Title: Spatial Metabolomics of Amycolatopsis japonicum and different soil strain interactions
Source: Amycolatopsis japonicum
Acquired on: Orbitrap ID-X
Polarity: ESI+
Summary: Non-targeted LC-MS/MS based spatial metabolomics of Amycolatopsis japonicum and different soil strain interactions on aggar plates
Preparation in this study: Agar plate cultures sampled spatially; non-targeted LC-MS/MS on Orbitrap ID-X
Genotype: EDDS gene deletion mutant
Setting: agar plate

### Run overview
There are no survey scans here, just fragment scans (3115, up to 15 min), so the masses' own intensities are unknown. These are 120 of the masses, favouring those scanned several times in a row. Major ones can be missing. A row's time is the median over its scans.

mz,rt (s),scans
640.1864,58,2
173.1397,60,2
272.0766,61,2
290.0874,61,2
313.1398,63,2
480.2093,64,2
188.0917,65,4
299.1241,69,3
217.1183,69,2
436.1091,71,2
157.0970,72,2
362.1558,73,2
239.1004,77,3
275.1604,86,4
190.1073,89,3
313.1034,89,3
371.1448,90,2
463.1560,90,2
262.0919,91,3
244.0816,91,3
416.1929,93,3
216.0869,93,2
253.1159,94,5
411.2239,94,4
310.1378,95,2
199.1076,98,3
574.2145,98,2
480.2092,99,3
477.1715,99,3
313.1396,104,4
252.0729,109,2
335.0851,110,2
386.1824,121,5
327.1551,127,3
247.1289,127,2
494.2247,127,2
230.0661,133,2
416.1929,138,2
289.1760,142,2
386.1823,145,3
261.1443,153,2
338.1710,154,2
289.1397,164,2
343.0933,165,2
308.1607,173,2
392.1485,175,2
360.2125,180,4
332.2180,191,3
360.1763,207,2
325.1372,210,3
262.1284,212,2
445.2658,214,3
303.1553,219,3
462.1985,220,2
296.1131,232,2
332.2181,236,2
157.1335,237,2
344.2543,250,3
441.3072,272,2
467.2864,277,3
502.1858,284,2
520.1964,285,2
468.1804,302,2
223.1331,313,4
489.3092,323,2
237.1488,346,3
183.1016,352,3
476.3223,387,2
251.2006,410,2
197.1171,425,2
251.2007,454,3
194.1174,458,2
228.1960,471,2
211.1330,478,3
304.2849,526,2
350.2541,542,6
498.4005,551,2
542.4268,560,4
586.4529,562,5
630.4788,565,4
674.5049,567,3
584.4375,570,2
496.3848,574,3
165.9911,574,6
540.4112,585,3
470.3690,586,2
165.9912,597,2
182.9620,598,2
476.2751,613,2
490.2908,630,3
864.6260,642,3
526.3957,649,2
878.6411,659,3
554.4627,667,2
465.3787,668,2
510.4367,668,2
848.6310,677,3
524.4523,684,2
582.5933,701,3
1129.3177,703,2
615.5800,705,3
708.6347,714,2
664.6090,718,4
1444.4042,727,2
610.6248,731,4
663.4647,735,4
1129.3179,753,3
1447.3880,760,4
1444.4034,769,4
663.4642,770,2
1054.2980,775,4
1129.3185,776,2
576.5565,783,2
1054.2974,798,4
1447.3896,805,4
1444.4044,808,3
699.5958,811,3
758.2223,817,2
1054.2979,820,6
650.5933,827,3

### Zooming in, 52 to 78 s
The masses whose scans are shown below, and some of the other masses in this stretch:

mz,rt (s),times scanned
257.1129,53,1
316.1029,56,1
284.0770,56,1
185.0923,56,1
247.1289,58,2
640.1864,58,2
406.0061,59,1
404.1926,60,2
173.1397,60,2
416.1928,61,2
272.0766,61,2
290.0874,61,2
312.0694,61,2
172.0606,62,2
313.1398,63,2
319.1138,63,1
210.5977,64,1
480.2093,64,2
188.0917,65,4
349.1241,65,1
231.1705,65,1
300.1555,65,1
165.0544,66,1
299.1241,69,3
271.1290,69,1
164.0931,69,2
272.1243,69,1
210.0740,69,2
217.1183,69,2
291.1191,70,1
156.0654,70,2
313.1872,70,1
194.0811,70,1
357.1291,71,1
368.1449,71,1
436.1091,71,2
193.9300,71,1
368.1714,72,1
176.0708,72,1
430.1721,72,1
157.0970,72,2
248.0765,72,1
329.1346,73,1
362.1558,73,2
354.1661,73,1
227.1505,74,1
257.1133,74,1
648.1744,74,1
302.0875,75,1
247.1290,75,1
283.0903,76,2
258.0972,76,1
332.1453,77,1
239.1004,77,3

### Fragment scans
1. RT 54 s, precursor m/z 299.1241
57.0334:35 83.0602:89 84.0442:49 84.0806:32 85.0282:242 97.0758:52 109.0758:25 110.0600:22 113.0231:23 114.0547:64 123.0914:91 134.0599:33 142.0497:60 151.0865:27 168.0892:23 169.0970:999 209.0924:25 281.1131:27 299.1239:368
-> The ion is C13H19N2O6+. Confidence 1.00. Likely class: Carboxylic acids and derivatives.
Fragment ions: 299.1239 C13H19N2O6+ precursor; 169.0970 C8H13N2O2+; 142.0497 C6H8NO3+; 123.0914 C7H11N2+; 114.0547 C5H8NO2+; 97.0758 C5H9N2+; 85.0282 C4H5O2+; 84.0442 C4H6NO+; 83.0602 C4H7N2+

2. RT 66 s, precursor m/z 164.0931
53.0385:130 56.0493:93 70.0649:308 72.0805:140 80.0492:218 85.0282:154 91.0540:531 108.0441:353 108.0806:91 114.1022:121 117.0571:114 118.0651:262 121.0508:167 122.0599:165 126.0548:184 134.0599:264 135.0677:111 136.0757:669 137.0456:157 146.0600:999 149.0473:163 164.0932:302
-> Likely formula C7H9N5 ([M+H]+, ion C7H10N5+).

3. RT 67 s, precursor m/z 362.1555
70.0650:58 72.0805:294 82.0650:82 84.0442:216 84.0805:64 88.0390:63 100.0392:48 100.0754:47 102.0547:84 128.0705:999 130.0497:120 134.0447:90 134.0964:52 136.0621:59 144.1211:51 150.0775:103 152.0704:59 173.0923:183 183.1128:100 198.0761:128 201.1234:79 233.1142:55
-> Likely formula C14H23N3O8 ([M+H]+, ion C14H24N3O8+). Confidence 0.92. Likely class: Carboxylic acids and derivatives. A better scan would help confirm this.
Fragment ions: 201.1234 C9H17N2O3+; 198.0761 C9H12NO4+; 183.1128 C9H15N2O2+; 173.0923 C7H13N2O3+; 152.0704 C8H10NO2+; 134.0964 C9H12N+; 134.0447 C4H8NO4+; 130.0497 C5H8NO3+; 128.0705 C6H10NO2+; 102.0547 C4H8NO2+; 100.0754 C5H10NO+; 100.0392 C4H6NO2+; 88.0390 C3H6NO2+; 84.0805 C5H10N+; 84.0442 C4H6NO+; 82.0650 C5H8N+; 72.0805 C4H10N+; 70.0650 C4H8N+

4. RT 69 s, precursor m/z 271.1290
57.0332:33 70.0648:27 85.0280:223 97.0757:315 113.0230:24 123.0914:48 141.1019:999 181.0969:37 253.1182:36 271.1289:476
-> The ion is C12H19N2O5+. Confidence 0.98. Likely class: Carboxylic acids and derivatives.
Fragment ions: 271.1289 C12H19N2O5+ precursor; 141.1019 C7H13N2O+; 123.0914 C7H11N2+; 97.0757 C5H9N2+; 85.0280 C4H5O2+

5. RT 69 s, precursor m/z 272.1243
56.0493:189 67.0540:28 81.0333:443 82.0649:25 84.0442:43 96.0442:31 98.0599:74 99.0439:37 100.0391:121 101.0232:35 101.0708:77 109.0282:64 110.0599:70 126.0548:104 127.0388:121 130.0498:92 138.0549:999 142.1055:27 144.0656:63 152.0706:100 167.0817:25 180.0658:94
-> Likely formula C11H17N3O5 ([M+H]+, ion C11H18N3O5+). Confidence 0.82. Likely class: Carboxylic acids and derivatives.
Fragment ions: 180.0658 C9H10NO3+ (C2H8N2O2 lost); 152.0706 C8H10NO2+; 144.0656 C6H10NO3+; 138.0549 C7H8NO2+; 130.0498 C5H8NO3+; 127.0388 C6H7O3+; 126.0548 C6H8NO2+; 110.0599 C6H8NO+; 109.0282 C6H5O2+; 101.0708 C4H9N2O+; 100.0391 C4H6NO2+; 98.0599 C5H8NO+; 84.0442 C4H6NO+; 81.0333 C5H5O+; 56.0493 C3H6N+

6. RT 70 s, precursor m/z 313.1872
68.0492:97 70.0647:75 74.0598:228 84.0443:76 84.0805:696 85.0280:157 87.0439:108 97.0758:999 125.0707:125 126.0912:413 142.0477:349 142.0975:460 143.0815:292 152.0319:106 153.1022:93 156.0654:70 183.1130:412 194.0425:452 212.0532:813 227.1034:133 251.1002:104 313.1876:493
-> Fragments with one fitting formula: 156.0654 C7H10NO3+, 153.1022 C8H13N2O+, 143.0815 C6H11N2O2+, 142.0975 C6H12N3O+, 126.0912 C7H12NO+, 125.0707 C6H9N2O+, 97.0758 C5H9N2+, 87.0439 C4H7O2+, 85.0280 C4H5O2+, 84.0805 C5H10N+, 84.0443 C4H6NO+, 74.0598 C3H8NO+, 70.0647 C4H8N+, 68.0492 C4H6N+. Formula: undetermined. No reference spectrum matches.

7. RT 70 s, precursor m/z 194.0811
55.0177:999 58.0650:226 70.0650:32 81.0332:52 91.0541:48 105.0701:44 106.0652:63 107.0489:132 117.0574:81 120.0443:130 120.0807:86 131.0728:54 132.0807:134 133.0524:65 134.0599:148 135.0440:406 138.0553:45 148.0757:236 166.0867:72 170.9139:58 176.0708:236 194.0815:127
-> The ion is C10H12NO3+. Confidence 0.99.
Fragment ions: 194.0815 C10H12NO3+ precursor; 176.0708 C10H10NO2+ (H2O lost); 166.0867 C9H12NO2+ (CO lost); 148.0757 C9H10NO+ (CH2O2 lost); 138.0553 C7H8NO2+ (C3H4O lost); 135.0440 C8H7O2+ (C2H5NO lost); 134.0599 C8H8NO+ (C2H4O2 lost); 132.0807 C9H10N+ (CH2O3 lost); 120.0807 C8H10N+ (C2H2O3 lost); 120.0443 C7H6NO+ (C3H6O2 lost); 107.0489 C7H7O+ (C3H5NO2 lost); 106.0652 C7H8N+ (C3H4O3 lost); 105.0701 C8H9+ (C2H3NO3 lost); 91.0541 C7H7+; 81.0332 C5H5O+; 58.0650 C3H8N+; 55.0177 C3H3O+

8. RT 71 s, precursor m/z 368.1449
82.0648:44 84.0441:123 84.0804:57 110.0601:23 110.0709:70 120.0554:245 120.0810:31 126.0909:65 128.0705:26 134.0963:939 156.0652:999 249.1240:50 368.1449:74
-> Likely formula C16H21N3O7 ([M+H]+, ion C16H22N3O7+). Confidence 0.91. Likely class: Carboxylic acids and derivatives. A better scan would help confirm this.
Chance of each structure for C16H21N3O7 [M+H]+: Phe-Ser-Asp, NC(Cc1ccccc1)C(=O)NC(CO)C(=O)NC(CC(=O)O)C(=O)O, p=0.06; NC(Cc1ccccc1)C(=O)NC(CNC(CC(=O)O)C(=O)O)C(=O)O (in silico), p=0.04; not listed, p=0.90
Fragment ions: 368.1449 C16H22N3O7+ precursor; 249.1240 C13H17N2O3+; 156.0652 C7H10NO3+; 134.0963 C9H12N+; 126.0909 C7H12NO+; 120.0554 C6H6N3+; 110.0709 C5H8N3+; 84.0804 C5H10N+; 84.0441 C4H6NO+; 82.0648 C5H8N+

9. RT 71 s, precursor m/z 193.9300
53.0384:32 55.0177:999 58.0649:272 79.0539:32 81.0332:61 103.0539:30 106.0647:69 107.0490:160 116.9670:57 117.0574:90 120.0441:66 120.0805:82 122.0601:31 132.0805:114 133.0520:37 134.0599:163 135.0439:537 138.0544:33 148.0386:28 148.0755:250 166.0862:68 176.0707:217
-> Formula: undetermined. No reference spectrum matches.

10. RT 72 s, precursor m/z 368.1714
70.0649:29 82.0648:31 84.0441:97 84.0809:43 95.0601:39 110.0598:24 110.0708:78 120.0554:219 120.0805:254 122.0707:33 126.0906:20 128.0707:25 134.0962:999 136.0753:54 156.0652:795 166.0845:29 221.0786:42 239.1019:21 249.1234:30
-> Fragments with one fitting formula: 156.0652 C7H10NO3+, 136.0753 C8H10NO+, 134.0962 C9H12N+, 120.0805 C8H10N+, 120.0554 C6H6N3+, 110.0708 C5H8N3+, 84.0441 C4H6NO+. Formula candidates: C19H22N5O3+ 0.22. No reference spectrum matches.

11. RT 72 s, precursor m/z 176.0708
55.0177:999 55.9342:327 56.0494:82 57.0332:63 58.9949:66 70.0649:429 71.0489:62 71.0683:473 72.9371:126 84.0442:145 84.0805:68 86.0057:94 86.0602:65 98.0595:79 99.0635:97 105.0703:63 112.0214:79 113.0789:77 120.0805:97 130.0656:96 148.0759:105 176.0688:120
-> Likely formula C10H9NO2 ([M+H]+, ion C10H10NO2+).

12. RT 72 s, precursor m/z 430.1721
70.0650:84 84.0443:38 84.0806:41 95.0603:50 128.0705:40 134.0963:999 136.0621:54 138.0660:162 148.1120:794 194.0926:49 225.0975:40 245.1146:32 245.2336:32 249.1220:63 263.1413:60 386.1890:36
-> Formula candidates: C20H24N5O6+ 0.54. If right, neutral C20H23N5O6, [M+H]+. If C20H24N5O6+: assigned product ions: 194.0926 C9H12N3O2+, 148.1120 C10H14N+, 138.0660 C6H8N3O+, 136.0621 C5H6N5+, 134.0963 C9H12N+, 128.0705 C6H10NO2+, 95.0603 C5H7N2+, 84.0806 C5H10N+, 70.0650 C4H8N+. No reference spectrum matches.

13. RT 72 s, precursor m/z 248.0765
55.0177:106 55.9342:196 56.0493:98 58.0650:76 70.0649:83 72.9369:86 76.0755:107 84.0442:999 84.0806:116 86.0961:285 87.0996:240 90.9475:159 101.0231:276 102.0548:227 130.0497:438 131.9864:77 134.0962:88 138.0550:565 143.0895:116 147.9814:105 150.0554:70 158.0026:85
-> Likely formula C9H13NO7 ([M+H]+, ion C9H14NO7+). Confidence 0.97. Likely class: Carboxylic acids and derivatives.
Chance of each structure for C9H13NO7 [M+H]+: N(2)-Succinylglutamate, O=C(O)CCC(=O)NC(CCC(=O)O)C(=O)O, p=0.49; not listed, p=0.51
Fragment ions: 150.0554 C8H8NO2+; 138.0550 C7H8NO2+; 130.0497 C5H8NO3+; 102.0548 C4H8NO2+; 101.0231 C4H5O3+; 86.0961 C5H12N+; 84.0806 C5H10N+; 84.0442 C4H6NO+; 76.0755 C3H10NO+; 70.0649 C4H8N+; 58.0650 C3H8N+; 56.0493 C3H6N+; 55.0177 C3H3O+

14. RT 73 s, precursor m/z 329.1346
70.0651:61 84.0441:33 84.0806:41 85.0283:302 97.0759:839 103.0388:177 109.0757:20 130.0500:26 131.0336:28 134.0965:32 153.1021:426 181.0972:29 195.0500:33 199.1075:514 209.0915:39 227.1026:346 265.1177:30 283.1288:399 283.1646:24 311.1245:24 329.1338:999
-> The ion is C14H21N2O7+. Confidence 0.98.
Fragment ions: 329.1338 C14H21N2O7+ precursor; 283.1288 C13H19N2O5+ (CH2O2 lost); 227.1026 C10H15N2O4+; 209.0915 C10H13N2O3+; 199.1075 C9H15N2O3+; 153.1021 C8H13N2O+; 103.0388 C4H7O3+; 97.0759 C5H9N2+; 85.0283 C4H5O2+; 84.0806 C5H10N+; 70.0651 C4H8N+

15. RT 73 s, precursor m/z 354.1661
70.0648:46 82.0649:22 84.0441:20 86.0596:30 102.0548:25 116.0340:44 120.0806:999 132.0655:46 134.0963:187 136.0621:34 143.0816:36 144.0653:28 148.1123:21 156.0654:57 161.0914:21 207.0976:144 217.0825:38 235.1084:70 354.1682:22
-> Likely formula C16H23N3O6 ([M+H]+, ion C16H24N3O6+). Confidence 0.96. Likely class: Carboxylic acids and derivatives.
Fragment ions: 354.1682 C16H24N3O6+ precursor; 207.0976 C7H15N2O5+; 156.0654 C7H10NO3+; 134.0963 C9H12N+; 132.0655 C5H10NO3+; 120.0806 C8H10N+; 116.0340 C4H6NO3+; 70.0648 C4H8N+

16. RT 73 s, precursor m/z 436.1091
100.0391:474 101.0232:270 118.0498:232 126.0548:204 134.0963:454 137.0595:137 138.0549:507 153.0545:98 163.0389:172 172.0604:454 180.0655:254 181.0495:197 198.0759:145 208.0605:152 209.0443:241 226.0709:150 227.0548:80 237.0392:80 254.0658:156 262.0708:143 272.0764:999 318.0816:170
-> Level 4: C16H22NO13+.
Fragment ions: 318.0816 C12H16NO9+; 272.0764 C11H14NO7+; 262.0708 C13H12NO5+; 254.0658 C11H12NO6+; 237.0392 C11H9O6+; 227.0548 C10H11O6+; 226.0709 C10H12NO5+; 209.0443 C10H9O5+; 208.0605 C10H10NO4+; 198.0759 C9H12NO4+; 181.0495 C9H9O4+; 180.0655 C9H10NO3+; 172.0604 C7H10NO4+; 163.0389 C9H7O3+; 153.0545 C8H9O3+; 137.0595 C8H9O2+; 101.0232 C4H5O3+

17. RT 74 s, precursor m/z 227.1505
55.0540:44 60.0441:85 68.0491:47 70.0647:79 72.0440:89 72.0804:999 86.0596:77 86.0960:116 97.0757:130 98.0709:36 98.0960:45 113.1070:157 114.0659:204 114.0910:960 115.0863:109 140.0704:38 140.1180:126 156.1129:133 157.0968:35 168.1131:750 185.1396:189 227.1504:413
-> Likely formula C10H18N4O2 ([M+H]+, ion C10H19N4O2+). Confidence 0.79.
Fragment ions: 227.1504 C10H19N4O2+ precursor; 185.1396 C8H17N4O+ (C2H2O lost); 168.1131 C8H14N3O+ (C2H5NO lost); 156.1129 C7H14N3O+ (C3H5NO lost); 140.1180 C7H14N3+ (C3H5NO2 lost); 115.0863 C5H11N2O+; 114.0910 C6H12NO+; 114.0659 C4H8N3O+; 113.1070 C6H13N2+; 98.0960 C6H12N+; 97.0757 C5H9N2+; 86.0960 C5H12N+; 86.0596 C4H8NO+; 72.0804 C4H10N+; 72.0440 C3H6NO+; 70.0647 C4H8N+; 68.0491 C4H6N+; 60.0441 C2H6NO+; 55.0540 C4H7+

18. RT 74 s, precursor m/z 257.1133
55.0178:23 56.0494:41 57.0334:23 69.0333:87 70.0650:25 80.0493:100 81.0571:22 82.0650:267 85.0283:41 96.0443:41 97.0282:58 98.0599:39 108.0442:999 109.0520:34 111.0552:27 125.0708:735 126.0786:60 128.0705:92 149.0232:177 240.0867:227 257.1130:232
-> [M+H]+ of C11H16N2O5; best candidate, uncertain: 1-(beta-Ribofuranosyl)-1,4-dihydronicotinamide, NC(=O)C1=CN(C2OC(CO)C(O)C2O)C=CC1. Confidence 0.52.
Chance of each structure for C11H16N2O5 [M+H]+: 1-(beta-Ribofuranosyl)-1,4-dihydronicotinamide, NC(=O)C1=CN(C2OC(CO)C(O)C2O)C=CC1, p=0.52; not listed, p=0.48
Fragment ions: 257.1130 C11H17N2O5+ precursor; 240.0867 C11H14NO5+ (NH3 lost); 149.0232 C8H5O3+; 128.0705 C6H10NO2+; 125.0708 C6H9N2O+; 108.0442 C6H6NO+; 97.0282 C5H5O2+; 96.0443 C5H6NO+; 85.0283 C4H5O2+; 82.0650 C5H8N+; 80.0493 C5H6N+; 69.0333 C4H5O+; 56.0494 C3H6N+

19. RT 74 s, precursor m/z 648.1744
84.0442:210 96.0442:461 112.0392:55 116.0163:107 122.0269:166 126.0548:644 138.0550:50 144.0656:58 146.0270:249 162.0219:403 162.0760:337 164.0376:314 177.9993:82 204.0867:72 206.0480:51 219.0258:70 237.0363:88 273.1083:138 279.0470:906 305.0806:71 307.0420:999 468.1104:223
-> Precursor loses C6H12O6 to 468.1104. Fragments with one fitting formula: 162.0760 C6H12NO4+, 144.0656 C6H10NO3+, 138.0550 C7H8NO2+, 126.0548 C6H8NO2+, 112.0392 C5H6NO2+, 96.0442 C5H6NO+, 84.0442 C4H6NO+. Formula: undetermined. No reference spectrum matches.

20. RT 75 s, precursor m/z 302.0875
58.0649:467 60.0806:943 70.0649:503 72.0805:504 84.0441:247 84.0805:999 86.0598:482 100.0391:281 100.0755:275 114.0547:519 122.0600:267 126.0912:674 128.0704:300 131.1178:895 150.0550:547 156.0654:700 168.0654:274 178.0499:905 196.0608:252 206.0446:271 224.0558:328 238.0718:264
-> Likely formula C12H15NO8 ([M+H]+, ion C12H16NO8+). Confidence 0.81. Likely class: Carboxylic acids and derivatives.
Fragment ions: 224.0558 C10H10NO5+ (C2H6O3 lost); 206.0446 C10H8NO4+; 196.0608 C9H10NO4+; 178.0499 C9H8NO3+; 168.0654 C8H10NO3+; 156.0654 C7H10NO3+; 150.0550 C8H8NO2+; 128.0704 C6H10NO2+; 126.0912 C7H12NO+; 122.0600 C7H8NO+; 114.0547 C5H8NO2+; 100.0755 C5H10NO+; 100.0391 C4H6NO2+; 86.0598 C4H8NO+; 84.0805 C5H10N+; 84.0441 C4H6NO+; 72.0805 C4H10N+; 70.0649 C4H8N+; 60.0806 C3H10N+; 58.0649 C3H8N+

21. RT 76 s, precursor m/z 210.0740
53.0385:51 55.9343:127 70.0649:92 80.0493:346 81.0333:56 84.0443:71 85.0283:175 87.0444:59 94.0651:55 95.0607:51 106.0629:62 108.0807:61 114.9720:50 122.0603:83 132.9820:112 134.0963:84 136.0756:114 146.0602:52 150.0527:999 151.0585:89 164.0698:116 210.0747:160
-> The ion is C8H13NNaO4+. This ion alone may not settle the call. Confidence 0.98.
Fragment ions: 210.0747 C8H13NNaO4+ precursor; 150.0527 C6H9NNaO2+ (C2H4O2 lost); 136.0756 C8H10NO+; 122.0603 C7H8NO+; 108.0807 C7H10N+; 106.0629 C5H9NNa+; 94.0651 C6H8N+; 87.0444 C4H7O2+; 85.0283 C4H5O2+; 84.0443 C4H6NO+; 81.0333 C5H5O+; 80.0493 C5H6N+; 70.0649 C4H8N+; 53.0385 C4H5+

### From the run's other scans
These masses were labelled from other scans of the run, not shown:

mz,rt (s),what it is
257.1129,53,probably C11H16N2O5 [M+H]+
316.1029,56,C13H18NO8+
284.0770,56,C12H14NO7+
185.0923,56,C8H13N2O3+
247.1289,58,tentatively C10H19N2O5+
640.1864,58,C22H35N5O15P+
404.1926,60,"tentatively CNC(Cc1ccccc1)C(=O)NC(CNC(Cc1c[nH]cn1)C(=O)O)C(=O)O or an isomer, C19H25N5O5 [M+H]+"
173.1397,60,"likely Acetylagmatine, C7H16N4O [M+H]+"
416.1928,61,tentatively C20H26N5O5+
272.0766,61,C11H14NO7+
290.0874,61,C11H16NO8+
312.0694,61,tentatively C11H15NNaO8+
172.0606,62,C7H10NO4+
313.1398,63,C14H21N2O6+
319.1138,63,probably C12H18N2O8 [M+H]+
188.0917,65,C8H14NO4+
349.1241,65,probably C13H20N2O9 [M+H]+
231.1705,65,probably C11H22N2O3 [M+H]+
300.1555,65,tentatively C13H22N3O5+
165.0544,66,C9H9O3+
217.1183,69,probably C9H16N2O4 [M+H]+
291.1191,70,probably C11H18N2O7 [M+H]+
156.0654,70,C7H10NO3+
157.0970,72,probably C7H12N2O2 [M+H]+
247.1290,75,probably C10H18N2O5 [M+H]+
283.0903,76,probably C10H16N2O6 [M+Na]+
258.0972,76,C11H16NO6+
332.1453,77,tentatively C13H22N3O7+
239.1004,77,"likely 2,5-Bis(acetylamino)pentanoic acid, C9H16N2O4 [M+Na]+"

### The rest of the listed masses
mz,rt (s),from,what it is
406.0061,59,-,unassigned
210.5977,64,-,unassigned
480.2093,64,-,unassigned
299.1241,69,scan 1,C13H19N2O6+
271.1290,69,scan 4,C12H19N2O5+
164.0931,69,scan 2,probably C7H9N5 [M+H]+
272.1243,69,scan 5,probably C11H17N3O5 [M+H]+
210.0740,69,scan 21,probably C8H13NNaO4+
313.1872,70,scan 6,unassigned
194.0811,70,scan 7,C10H12NO3+
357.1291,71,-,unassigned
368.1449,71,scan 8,probably C16H21N3O7 [M+H]+
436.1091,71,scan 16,C16H22NO13+
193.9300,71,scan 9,unassigned
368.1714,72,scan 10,unassigned
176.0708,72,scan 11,probably C10H9NO2 [M+H]+
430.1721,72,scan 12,unassigned
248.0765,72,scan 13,probably C9H13NO7 [M+H]+
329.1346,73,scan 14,C14H21N2O7+
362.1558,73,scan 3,probably C14H23N3O8 [M+H]+
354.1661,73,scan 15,probably C16H23N3O6 [M+H]+
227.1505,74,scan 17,probably C10H18N4O2 [M+H]+
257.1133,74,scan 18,"tentatively 1-(beta-Ribofuranosyl)-1,4-dihydronicotinamide, C11H16N2O5 [M+H]+"
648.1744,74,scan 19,unassigned
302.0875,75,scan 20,probably C12H15NO8 [M+H]+